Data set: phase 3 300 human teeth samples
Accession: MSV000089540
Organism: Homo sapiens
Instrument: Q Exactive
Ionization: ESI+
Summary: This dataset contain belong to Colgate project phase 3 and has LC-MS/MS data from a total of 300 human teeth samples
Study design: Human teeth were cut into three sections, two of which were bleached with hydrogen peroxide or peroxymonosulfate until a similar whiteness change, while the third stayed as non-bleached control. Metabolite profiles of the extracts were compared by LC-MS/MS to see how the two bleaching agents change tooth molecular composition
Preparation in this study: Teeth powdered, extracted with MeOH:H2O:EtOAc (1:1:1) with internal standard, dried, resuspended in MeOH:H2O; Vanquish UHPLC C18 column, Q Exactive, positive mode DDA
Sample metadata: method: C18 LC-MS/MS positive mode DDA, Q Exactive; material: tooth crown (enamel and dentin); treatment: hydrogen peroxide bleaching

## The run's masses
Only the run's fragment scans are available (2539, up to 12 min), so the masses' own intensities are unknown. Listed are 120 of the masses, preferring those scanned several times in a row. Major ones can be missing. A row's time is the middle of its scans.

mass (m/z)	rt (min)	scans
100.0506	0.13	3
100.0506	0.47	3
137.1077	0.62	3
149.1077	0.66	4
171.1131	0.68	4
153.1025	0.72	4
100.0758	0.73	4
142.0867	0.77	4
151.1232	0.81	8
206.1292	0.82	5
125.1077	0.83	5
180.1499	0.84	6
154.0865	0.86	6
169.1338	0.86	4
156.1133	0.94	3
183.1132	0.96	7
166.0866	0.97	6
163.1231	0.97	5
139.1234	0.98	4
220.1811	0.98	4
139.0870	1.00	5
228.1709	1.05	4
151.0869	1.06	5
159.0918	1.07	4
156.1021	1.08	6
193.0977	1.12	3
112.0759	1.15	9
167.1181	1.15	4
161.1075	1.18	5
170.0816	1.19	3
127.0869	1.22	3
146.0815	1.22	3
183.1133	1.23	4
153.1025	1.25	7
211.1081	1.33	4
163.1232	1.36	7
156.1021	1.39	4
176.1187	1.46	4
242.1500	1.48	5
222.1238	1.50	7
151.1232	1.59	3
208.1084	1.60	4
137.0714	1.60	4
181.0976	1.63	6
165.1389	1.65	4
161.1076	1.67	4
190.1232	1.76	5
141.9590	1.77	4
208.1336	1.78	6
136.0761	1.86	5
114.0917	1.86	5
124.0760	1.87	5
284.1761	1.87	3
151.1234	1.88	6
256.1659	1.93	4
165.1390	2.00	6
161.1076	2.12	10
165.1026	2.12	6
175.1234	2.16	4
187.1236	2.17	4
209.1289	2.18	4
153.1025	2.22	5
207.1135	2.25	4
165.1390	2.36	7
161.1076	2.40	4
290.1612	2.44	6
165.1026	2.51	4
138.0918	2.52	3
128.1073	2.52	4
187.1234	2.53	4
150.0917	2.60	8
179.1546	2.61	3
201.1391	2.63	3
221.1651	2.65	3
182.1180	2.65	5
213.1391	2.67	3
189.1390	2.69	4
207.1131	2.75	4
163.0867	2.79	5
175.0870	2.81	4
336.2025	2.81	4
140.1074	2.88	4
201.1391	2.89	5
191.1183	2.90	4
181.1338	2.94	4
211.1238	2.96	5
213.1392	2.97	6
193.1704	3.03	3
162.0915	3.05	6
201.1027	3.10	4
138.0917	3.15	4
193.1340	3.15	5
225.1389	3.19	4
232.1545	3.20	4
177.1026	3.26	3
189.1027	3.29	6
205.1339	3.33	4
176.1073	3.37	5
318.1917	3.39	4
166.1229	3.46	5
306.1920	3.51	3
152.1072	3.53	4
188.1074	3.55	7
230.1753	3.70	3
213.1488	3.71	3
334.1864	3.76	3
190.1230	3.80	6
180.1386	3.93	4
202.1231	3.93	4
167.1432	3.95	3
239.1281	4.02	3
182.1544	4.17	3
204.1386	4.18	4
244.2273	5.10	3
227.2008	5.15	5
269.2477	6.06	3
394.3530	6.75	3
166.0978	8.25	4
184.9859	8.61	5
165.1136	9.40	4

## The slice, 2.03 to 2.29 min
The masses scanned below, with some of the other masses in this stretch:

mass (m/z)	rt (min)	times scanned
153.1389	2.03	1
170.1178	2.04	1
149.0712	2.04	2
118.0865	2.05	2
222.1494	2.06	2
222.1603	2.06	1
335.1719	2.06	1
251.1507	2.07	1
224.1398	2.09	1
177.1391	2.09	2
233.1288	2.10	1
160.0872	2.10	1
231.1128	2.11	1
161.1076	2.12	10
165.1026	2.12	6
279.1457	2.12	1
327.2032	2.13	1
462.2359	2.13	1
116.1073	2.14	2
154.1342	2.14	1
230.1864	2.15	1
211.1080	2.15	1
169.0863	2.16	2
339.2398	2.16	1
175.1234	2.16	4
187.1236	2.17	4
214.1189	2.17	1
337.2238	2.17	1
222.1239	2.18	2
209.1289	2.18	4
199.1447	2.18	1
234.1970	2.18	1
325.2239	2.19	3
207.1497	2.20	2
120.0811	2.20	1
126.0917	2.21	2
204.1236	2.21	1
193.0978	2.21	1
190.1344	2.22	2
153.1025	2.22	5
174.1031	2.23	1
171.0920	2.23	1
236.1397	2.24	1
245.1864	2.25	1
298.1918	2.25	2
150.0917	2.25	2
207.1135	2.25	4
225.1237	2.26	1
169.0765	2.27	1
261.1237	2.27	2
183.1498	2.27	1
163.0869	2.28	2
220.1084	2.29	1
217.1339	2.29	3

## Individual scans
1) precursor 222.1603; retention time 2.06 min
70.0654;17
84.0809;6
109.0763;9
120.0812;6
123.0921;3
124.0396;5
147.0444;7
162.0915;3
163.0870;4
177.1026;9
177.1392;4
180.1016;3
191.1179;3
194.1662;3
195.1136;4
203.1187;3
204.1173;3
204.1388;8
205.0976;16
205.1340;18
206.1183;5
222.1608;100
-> Composition C12H20N3O+; not identified further. Confidence 0.91.
Annotated peaks:
- 222.1608 C12H20N3O+ (precursor)
- 205.1340 C12H17N2O+
- 194.1662 C11H20N3+
- 191.1179 C11H15N2O+
- 177.1392 C11H17N2+
- 177.1026 C10H13N2O+
- 163.0870 C9H11N2O+
- 162.0915 C10H12NO+
- 123.0921 C7H11N2+
- 120.0812 C8H10N+
- 109.0763 C6H9N2+
- 84.0809 C5H10N+
- 70.0654 C4H8N+

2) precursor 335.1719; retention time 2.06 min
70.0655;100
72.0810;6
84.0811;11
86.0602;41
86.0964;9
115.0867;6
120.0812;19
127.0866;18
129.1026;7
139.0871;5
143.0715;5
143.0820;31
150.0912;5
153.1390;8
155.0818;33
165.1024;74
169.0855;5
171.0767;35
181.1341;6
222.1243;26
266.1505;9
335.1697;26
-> Ion C16H23N4O4+, likely [M+H]+ of C16H22N4O4; structure open. Confidence 0.98.
Annotated peaks:
- 335.1697 C16H23N4O4+ (precursor)
- 266.1505 C13H20N3O3+
- 222.1243 C11H16N3O2+
- 181.1341 C10H17N2O+
- 171.0767 C7H11N2O3+
- 169.0855 C9H13O3+
- 165.1024 C9H13N2O+
- 155.0818 C7H11N2O2+
- 153.1390 C9H17N2+
- 150.0912 C9H12NO+
- 143.0820 C6H11N2O2+
- 143.0715 C7H11O3+
- 139.0871 C7H11N2O+
- 129.1026 C6H13N2O+
- 127.0866 C6H11N2O+
- 120.0812 C8H10N+
- 115.0867 C5H11N2O+
- 86.0964 C5H12N+
- 86.0602 C4H8NO+
- 84.0811 C5H10N+
- 72.0810 C4H10N+
- 70.0655 C4H8N+

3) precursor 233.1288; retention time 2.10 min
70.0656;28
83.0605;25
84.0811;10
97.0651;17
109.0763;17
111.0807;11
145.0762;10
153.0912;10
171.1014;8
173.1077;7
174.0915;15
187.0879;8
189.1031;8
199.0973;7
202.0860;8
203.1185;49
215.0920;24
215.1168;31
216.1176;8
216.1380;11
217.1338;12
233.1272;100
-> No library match. No formula scored well. Neutral losses: CH2O to 203.1185, CH5N to 202.0860, C2H6O to 187.0879, C2H4O2 to 173.1077. Small ions: 173.1077 C11H13N2+, 145.0762 C9H9N2+, 111.0807 C7H11O+, 109.0763 C6H9N2+, 97.0651 C6H9O+, 84.0811 C5H10N+, 83.0605 C4H7N2+, 70.0656 C4H8N+.

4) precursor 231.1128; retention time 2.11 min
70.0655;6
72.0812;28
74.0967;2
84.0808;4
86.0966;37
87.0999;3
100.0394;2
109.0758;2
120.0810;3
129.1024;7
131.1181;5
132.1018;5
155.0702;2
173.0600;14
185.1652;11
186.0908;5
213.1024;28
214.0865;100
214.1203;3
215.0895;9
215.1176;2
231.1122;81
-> Composition C13H15N2O2+; not identified further. Confidence 1.00.
Annotated peaks:
- 231.1122 C13H15N2O2+ (precursor)
- 214.0865 C13H12NO2+
- 213.1024 C13H13N2O+
- 186.0908 C12H12NO+
- 173.0600 C11H9O2+
- 84.0808 C5H10N+
- 72.0812 C4H10N+
- 70.0655 C4H8N+

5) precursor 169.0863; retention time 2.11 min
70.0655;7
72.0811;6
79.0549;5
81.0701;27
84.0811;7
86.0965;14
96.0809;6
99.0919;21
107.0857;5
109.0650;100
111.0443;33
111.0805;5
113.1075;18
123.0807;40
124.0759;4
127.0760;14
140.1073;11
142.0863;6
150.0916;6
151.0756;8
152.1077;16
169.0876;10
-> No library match. No formula scored well. Neutral losses: C2H2O to 127.0760, CH2O2 to 123.0807, C2H4O2 to 109.0650. Small ions: 127.0760 C7H11O2+, 123.0807 C8H11O+, 111.0443 C6H7O2+, 109.0650 C7H9O+, 107.0857 C8H11+, 99.0919 C5H11N2+, 96.0809 C6H10N+, 81.0701 C6H9+.

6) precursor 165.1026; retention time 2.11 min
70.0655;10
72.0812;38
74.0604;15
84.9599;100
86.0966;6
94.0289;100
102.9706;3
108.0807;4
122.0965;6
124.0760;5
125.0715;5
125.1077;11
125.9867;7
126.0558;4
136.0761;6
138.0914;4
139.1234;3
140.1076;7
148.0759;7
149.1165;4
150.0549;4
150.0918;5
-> Best ion formula, uncertain: C9H13N2O+. Confidence 0.75.
Annotated peaks:
- 148.0759 C9H10NO+
- 136.0761 C8H10NO+
- 125.0715 C6H9N2O+
- 124.0760 C7H10NO+
- 122.0965 C8H12N+
- 94.0289 C5H4NO+
- 74.0604 C3H8NO+
- 72.0812 C4H10N+
- 70.0655 C4H8N+

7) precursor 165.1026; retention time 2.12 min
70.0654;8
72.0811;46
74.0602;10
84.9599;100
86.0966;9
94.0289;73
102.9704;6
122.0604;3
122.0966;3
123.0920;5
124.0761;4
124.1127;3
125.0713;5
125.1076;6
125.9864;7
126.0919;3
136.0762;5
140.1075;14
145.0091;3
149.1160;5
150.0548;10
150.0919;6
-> Best ion formula, uncertain: C9H13N2O+. Confidence 0.75.
Annotated peaks:
- 136.0762 C8H10NO+
- 125.0713 C6H9N2O+
- 124.0761 C7H10NO+
- 123.0920 C7H11N2+
- 94.0289 C5H4NO+
- 74.0602 C3H8NO+
- 72.0811 C4H10N+
- 70.0654 C4H8N+

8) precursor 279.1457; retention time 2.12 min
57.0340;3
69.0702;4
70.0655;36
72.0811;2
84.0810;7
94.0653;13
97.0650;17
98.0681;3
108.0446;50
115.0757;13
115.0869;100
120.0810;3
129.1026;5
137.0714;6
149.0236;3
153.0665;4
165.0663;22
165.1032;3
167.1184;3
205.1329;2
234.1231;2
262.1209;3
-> Ion C13H19N4O3+, likely [M+H]+ of C13H18N4O3; structure open. Confidence 0.81.
Chance of each structure for C13H18N4O3 [M+H]+:
- Cn1cccc1C(=O)NCC(=O)N1CCCC1C(N)=O (in silico) 17%
- something else 83%
Annotated peaks:
- 165.0663 C8H9N2O2+
- 137.0714 C7H9N2O+
- 129.1026 C6H13N2O+
- 115.0869 C5H11N2O+
- 115.0757 C6H11O2+
- 108.0446 C6H6NO+
- 97.0650 C6H9O+
- 94.0653 C6H8N+
- 84.0810 C5H10N+
- 70.0655 C4H8N+

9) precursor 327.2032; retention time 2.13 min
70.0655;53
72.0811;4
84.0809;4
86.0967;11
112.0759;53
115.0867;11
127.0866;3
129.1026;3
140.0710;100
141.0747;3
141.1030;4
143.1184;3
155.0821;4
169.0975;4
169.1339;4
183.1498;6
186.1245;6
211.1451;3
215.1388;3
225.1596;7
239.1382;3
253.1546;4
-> Ion C15H27N4O4+, likely [M+H]+ of C15H26N4O4; structure open. Confidence 0.99. Likely class: Polypeptides.
Annotated peaks:
- 225.1596 C12H21N2O2+
- 186.1245 C8H16N3O2+
- 183.1498 C10H19N2O+
- 169.1339 C9H17N2O+
- 155.0821 C7H11N2O2+
- 140.0710 C7H10NO2+
- 115.0867 C5H11N2O+
- 112.0759 C6H10NO+
- 86.0967 C5H12N+
- 84.0809 C5H10N+
- 70.0655 C4H8N+

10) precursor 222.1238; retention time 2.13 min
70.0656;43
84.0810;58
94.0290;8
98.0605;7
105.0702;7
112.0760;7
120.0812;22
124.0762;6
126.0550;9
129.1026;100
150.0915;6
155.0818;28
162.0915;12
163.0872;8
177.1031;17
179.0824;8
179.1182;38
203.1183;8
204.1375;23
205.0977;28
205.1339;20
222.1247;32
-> Composition C11H16N3O2+; not identified further. Confidence 0.98.
Annotated peaks:
- 222.1247 C11H16N3O2+ (precursor)
- 205.0977 C11H13N2O2+
- 179.1182 C10H15N2O+
- 179.0824 C9H11N2O2+
- 177.1031 C10H13N2O+
- 163.0872 C9H11N2O+
- 162.0915 C10H12NO+
- 155.0818 C7H11N2O2+
- 150.0915 C9H12NO+
- 129.1026 C6H13N2O+
- 126.0550 C6H8NO2+
- 124.0762 C7H10NO+
- 120.0812 C8H10N+
- 112.0760 C6H10NO+
- 105.0702 C8H9+
- 98.0605 C5H8NO+
- 94.0290 C5H4NO+
- 84.0810 C5H10N+
- 70.0656 C4H8N+

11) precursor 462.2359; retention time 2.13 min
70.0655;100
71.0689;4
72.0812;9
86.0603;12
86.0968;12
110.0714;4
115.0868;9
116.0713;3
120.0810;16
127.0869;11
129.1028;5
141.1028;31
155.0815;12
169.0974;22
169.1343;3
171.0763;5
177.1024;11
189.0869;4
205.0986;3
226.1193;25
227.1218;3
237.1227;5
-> Composition C22H32N5O6+; not identified further. Confidence 0.99. Likely class: Polypeptides.
Annotated peaks:
- 226.1193 C10H16N3O3+
- 189.0869 C7H13N2O4+
- 177.1024 C10H13N2O+
- 171.0763 C7H11N2O3+
- 169.0974 C8H13N2O2+
- 155.0815 C7H11N2O2+
- 141.1028 C7H13N2O+
- 129.1028 C6H13N2O+
- 127.0869 C6H11N2O+
- 120.0810 C8H10N+
- 115.0868 C5H11N2O+
- 110.0714 C5H8N3+
- 86.0968 C5H12N+
- 86.0603 C4H8NO+
- 72.0812 C4H10N+
- 70.0655 C4H8N+

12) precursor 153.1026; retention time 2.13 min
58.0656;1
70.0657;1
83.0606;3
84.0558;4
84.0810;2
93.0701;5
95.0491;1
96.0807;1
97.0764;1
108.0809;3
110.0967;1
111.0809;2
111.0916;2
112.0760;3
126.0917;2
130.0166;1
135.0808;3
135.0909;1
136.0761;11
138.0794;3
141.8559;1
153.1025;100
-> Composition C8H13N2O+; not identified further. Confidence 0.99.
Annotated peaks:
- 153.1025 C8H13N2O+ (precursor)
- 136.0761 C8H10NO+
- 126.0917 C7H12NO+
- 112.0760 C6H10NO+
- 111.0916 C6H11N2+
- 111.0809 C7H11O+
- 110.0967 C7H12N+
- 108.0809 C7H10N+
- 97.0764 C5H9N2+
- 96.0807 C6H10N+
- 95.0491 C6H7O+
- 93.0701 C7H9+
- 84.0810 C5H10N+
- 83.0606 C4H7N2+
- 70.0657 C4H8N+
- 58.0656 C3H8N+

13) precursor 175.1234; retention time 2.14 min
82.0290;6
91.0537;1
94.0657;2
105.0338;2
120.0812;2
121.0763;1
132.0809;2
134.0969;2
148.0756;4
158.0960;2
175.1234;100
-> Best ion formula, uncertain: C11H15N2+. A better scan would help confirm this. Confidence 0.87.
Annotated peaks:
- 175.1234 C11H15N2+ (precursor)
- 158.0960 C11H12N+
- 134.0969 C9H12N+
- 132.0809 C9H10N+
- 121.0763 C7H9N2+
- 120.0812 C8H10N+
- 94.0657 C6H8N+
- 91.0537 C7H7+

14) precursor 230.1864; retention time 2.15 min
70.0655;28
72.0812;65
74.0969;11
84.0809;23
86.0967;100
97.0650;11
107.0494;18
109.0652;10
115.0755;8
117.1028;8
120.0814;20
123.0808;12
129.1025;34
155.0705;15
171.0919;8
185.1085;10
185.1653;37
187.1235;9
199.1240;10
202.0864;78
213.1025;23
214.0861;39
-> Ion C11H24N3O2+, likely [M+H]+ of C11H23N3O2; structure open. Confidence 0.89. Likely class: Carboxylic acids and derivatives. A better scan would help confirm this.
Annotated peaks:
- 185.1653 C10H21N2O+
- 129.1025 C6H13N2O+
- 123.0808 C8H11O+
- 120.0814 C8H10N+
- 117.1028 C5H13N2O+
- 115.0755 C6H11O2+
- 109.0652 C7H9O+
- 107.0494 C7H7O+
- 97.0650 C6H9O+
- 86.0967 C5H12N+
- 84.0809 C5H10N+
- 74.0969 C4H12N+
- 72.0812 C4H10N+
- 70.0655 C4H8N+

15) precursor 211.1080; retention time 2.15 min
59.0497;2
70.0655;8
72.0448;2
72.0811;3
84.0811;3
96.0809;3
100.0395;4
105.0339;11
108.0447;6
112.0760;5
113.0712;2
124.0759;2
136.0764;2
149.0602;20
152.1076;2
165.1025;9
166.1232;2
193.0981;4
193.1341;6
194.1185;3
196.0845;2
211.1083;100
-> Ion C10H15N2O3+, likely [M+H]+ of C10H14N2O3; structure open. Confidence 0.84.
Chance of each structure:
- Betamipron, O=C(O)CCNC(=O)c1ccccc1 as [M+NH4]+ 16%
- Pelopurin A, O=C1C2CCCN2C(=O)C2(O)CCCN12 as [M+H]+ 8%
- Cyclic-Pro-hyp, O=C1C2CC(O)CN2C(=O)C2CCCN12 as [M+H]+ 4%
- something else 72%
Annotated peaks:
- 211.1083 C10H15N2O3+ (precursor)
- 196.0845 C9H12N2O3+•
- 193.0981 C10H13N2O2+
- 165.1025 C9H13N2O+
- 152.1076 C9H14NO+
- 149.0602 C9H9O2+
- 136.0764 C8H10NO+
- 124.0759 C7H10NO+
- 113.0712 C5H9N2O+
- 112.0760 C6H10NO+
- 108.0447 C6H6NO+
- 105.0339 C7H5O+
- 100.0395 C4H6NO2+
- 96.0809 C6H10N+
- 84.0811 C5H10N+
- 72.0811 C4H10N+
- 72.0448 C3H6NO+
- 70.0655 C4H8N+
- 59.0497 C3H7O+

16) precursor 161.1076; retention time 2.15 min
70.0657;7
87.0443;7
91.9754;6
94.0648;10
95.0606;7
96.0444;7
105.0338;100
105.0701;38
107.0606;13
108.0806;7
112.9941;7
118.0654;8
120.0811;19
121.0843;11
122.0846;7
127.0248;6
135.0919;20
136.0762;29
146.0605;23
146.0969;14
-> Best ion formula, uncertain: C10H13N2+. Much of the strong signal is not assigned to this ion.

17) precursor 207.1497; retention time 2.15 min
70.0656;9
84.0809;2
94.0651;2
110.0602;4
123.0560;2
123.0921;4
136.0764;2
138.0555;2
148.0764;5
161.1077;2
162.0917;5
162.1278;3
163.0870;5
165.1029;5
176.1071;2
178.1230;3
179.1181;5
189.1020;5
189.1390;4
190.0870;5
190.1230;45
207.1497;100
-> Composition C12H19N2O+; not identified further. Confidence 0.99.
Annotated peaks:
- 207.1497 C12H19N2O+ (precursor)
- 190.1230 C12H16NO+
- 189.1390 C12H17N2+
- 179.1181 C10H15N2O+
- 178.1230 C11H16NO+
- 165.1029 C9H13N2O+
- 163.0870 C9H11N2O+
- 162.1278 C11H16N+
- 162.0917 C10H12NO+
- 161.1077 C10H13N2+
- 148.0764 C9H10NO+
- 136.0764 C8H10NO+
- 123.0921 C7H11N2+
- 123.0560 C6H7N2O+
- 110.0602 C6H8NO+
- 94.0651 C6H8N+
- 84.0809 C5H10N+
- 70.0656 C4H8N+

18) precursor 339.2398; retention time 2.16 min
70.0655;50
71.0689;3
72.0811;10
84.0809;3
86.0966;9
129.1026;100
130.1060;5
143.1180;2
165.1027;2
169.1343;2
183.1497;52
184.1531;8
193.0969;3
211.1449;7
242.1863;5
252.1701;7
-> Ion C17H31N4O3+, likely [M+H]+ of C17H30N4O3; structure open. Confidence 0.95. Likely class: Carboxylic acids and derivatives.
Annotated peaks:
- 242.1863 C12H24N3O2+
- 211.1449 C11H19N2O2+
- 183.1497 C10H19N2O+
- 129.1026 C6H13N2O+
- 86.0966 C5H12N+
- 72.0811 C4H10N+
- 70.0655 C4H8N+

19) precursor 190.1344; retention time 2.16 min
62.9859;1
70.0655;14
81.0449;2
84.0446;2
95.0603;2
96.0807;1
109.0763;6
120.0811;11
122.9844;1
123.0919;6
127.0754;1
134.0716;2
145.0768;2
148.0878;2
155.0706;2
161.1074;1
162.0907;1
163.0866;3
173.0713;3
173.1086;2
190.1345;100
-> Best ion formula, uncertain: C11H16N3+. Confidence 0.56.
Annotated peaks:
- 190.1345 C11H16N3+ (precursor)
- 173.1086 C11H13N2+
- 161.1074 C10H13N2+
- 148.0878 C8H10N3+
- 145.0768 C9H9N2+
- 134.0716 C7H8N3+
- 123.0919 C7H11N2+
- 120.0811 C8H10N+
- 109.0763 C6H9N2+
- 96.0807 C6H10N+
- 95.0603 C5H7N2+
- 81.0449 C4H5N2+
- 70.0655 C4H8N+

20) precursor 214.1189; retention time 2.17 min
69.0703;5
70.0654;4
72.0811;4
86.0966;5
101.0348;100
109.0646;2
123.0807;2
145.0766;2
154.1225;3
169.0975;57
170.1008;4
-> Ion C9H16N3O3+, likely [M+H]+ of C9H15N3O3; structure open. Confidence 0.93. Likely class: Carboxylic acids and derivatives.
Annotated peaks:
- 169.0975 C8H13N2O2+
- 101.0348 C3H5N2O2+
- 86.0966 C5H12N+
- 72.0811 C4H10N+
- 69.0703 C5H9+

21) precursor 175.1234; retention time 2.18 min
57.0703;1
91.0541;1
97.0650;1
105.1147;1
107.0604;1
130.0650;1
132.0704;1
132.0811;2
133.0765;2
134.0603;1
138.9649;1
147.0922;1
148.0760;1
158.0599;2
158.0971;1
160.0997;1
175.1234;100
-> Composition C11H15N2+; not identified further. Confidence 1.00.
Annotated peaks:
- 175.1234 C11H15N2+ (precursor)
- 160.0997 C10H12N2+•
- 158.0971 C11H12N+
- 147.0922 C9H11N2+
- 133.0765 C8H9N2+
- 132.0811 C9H10N+
- 130.0650 C9H8N+
- 107.0604 C6H7N2+
- 91.0541 C7H7+
- 57.0703 C4H9+

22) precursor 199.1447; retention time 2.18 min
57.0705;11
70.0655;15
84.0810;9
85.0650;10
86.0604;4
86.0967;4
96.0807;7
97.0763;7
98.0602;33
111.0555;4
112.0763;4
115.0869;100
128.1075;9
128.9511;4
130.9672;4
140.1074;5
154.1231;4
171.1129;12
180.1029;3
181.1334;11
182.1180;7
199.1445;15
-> Composition C10H19N2O2+; not identified further. Confidence 0.99.
Annotated peaks:
- 199.1445 C10H19N2O2+ (precursor)
- 182.1180 C10H16NO2+
- 181.1334 C10H17N2O+
- 171.1129 C8H15N2O2+
- 140.1074 C8H14NO+
- 128.1075 C7H14NO+
- 115.0869 C5H11N2O+
- 112.0763 C6H10NO+
- 111.0555 C5H7N2O+
- 98.0602 C5H8NO+
- 97.0763 C5H9N2+
- 96.0807 C6H10N+
- 86.0604 C4H8NO+
- 85.0650 C5H9O+
- 84.0810 C5H10N+
- 70.0655 C4H8N+
- 57.0705 C4H9+

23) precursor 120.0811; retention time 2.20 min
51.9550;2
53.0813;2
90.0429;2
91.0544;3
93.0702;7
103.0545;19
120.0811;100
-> Composition C8H10N+; not identified further. Confidence 1.00.
Annotated peaks:
- 120.0811 C8H10N+ (precursor)
- 103.0545 C8H7+
- 93.0702 C7H9+
- 91.0544 C7H7+

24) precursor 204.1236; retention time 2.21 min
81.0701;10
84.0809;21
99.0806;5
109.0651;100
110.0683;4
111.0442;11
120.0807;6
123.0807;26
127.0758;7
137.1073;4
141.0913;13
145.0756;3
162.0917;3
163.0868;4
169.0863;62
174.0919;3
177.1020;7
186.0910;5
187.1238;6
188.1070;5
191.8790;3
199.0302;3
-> Composition C9H18NO4+; not identified further. Confidence 1.00.
Annotated peaks:
- 169.0863 C9H13O3+
- 141.0913 C8H13O2+
- 127.0758 C7H11O2+
- 123.0807 C8H11O+
- 111.0442 C6H7O2+
- 109.0651 C7H9O+
- 99.0806 C6H11O+
- 81.0701 C6H9+

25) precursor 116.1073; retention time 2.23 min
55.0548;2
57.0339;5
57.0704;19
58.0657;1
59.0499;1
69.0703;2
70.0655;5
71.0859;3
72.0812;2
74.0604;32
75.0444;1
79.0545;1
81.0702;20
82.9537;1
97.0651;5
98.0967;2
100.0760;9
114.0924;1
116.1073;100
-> Composition C6H14NO+; not identified further. Confidence 1.00.
Annotated peaks:
- 116.1073 C6H14NO+ (precursor)
- 100.0760 C5H10NO+
- 98.0967 C6H12N+
- 81.0702 C6H9+
- 74.0604 C3H8NO+
- 72.0812 C4H10N+
- 71.0859 C5H11+
- 70.0655 C4H8N+
- 69.0703 C5H9+
- 57.0704 C4H9+
- 57.0339 C3H5O+
- 55.0548 C4H7+

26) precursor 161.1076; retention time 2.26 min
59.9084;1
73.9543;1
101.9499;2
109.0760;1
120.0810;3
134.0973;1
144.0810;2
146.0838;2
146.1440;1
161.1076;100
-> Composition C10H13N2+; not identified further. Confidence 0.90.
Annotated peaks:
- 161.1076 C10H13N2+ (precursor)
- 146.0838 C9H10N2+•
- 144.0810 C10H10N+
- 134.0973 C9H12N+
- 120.0810 C8H10N+
- 109.0760 C6H9N2+

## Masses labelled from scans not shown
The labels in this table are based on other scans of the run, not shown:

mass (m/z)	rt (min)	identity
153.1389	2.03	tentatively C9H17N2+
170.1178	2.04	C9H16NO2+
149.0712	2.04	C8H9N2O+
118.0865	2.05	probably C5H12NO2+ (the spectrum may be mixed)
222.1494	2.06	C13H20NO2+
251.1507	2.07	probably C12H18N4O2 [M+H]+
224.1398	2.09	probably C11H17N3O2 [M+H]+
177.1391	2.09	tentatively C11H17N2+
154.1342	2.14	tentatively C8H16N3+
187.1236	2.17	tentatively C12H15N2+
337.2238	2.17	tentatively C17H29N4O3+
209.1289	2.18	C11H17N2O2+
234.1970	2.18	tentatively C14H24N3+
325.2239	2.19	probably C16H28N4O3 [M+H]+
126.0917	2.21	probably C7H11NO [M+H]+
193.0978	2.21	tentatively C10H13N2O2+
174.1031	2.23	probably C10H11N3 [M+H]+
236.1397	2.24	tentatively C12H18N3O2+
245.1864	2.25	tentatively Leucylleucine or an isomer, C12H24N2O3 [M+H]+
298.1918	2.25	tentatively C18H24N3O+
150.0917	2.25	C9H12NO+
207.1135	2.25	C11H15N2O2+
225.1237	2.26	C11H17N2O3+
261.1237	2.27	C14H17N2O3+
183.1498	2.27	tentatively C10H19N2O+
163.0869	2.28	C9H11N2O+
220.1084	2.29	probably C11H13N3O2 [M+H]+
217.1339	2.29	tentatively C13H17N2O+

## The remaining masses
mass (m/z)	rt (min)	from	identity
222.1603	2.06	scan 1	C12H20N3O+
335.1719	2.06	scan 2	probably C16H22N4O4 [M+H]+
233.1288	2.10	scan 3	no label
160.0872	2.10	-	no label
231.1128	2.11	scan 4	C13H15N2O2+
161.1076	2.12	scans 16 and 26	tentatively C10H13N2+ (the spectrum may be mixed)
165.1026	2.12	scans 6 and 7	tentatively C9H13N2O+
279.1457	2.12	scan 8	probably C13H18N4O3 [M+H]+
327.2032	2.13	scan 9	probably C15H26N4O4 [M+H]+
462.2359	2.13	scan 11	C22H32N5O6+
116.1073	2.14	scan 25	C6H14NO+
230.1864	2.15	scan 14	probably C11H23N3O2 [M+H]+
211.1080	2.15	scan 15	probably C10H14N2O3 [M+H]+
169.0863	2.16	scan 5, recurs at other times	no label (perhaps background, or a peak's tail)
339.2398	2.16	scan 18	probably C17H30N4O3 [M+H]+
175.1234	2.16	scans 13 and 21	tentatively C11H15N2+
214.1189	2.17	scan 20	probably C9H15N3O3 [M+H]+
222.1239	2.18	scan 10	C11H16N3O2+
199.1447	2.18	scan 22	C10H19N2O2+
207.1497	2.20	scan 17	C12H19N2O+
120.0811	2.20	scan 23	C8H10N+
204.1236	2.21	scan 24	C9H18NO4+
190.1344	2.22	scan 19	tentatively C11H16N3+
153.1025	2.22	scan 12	C8H13N2O+
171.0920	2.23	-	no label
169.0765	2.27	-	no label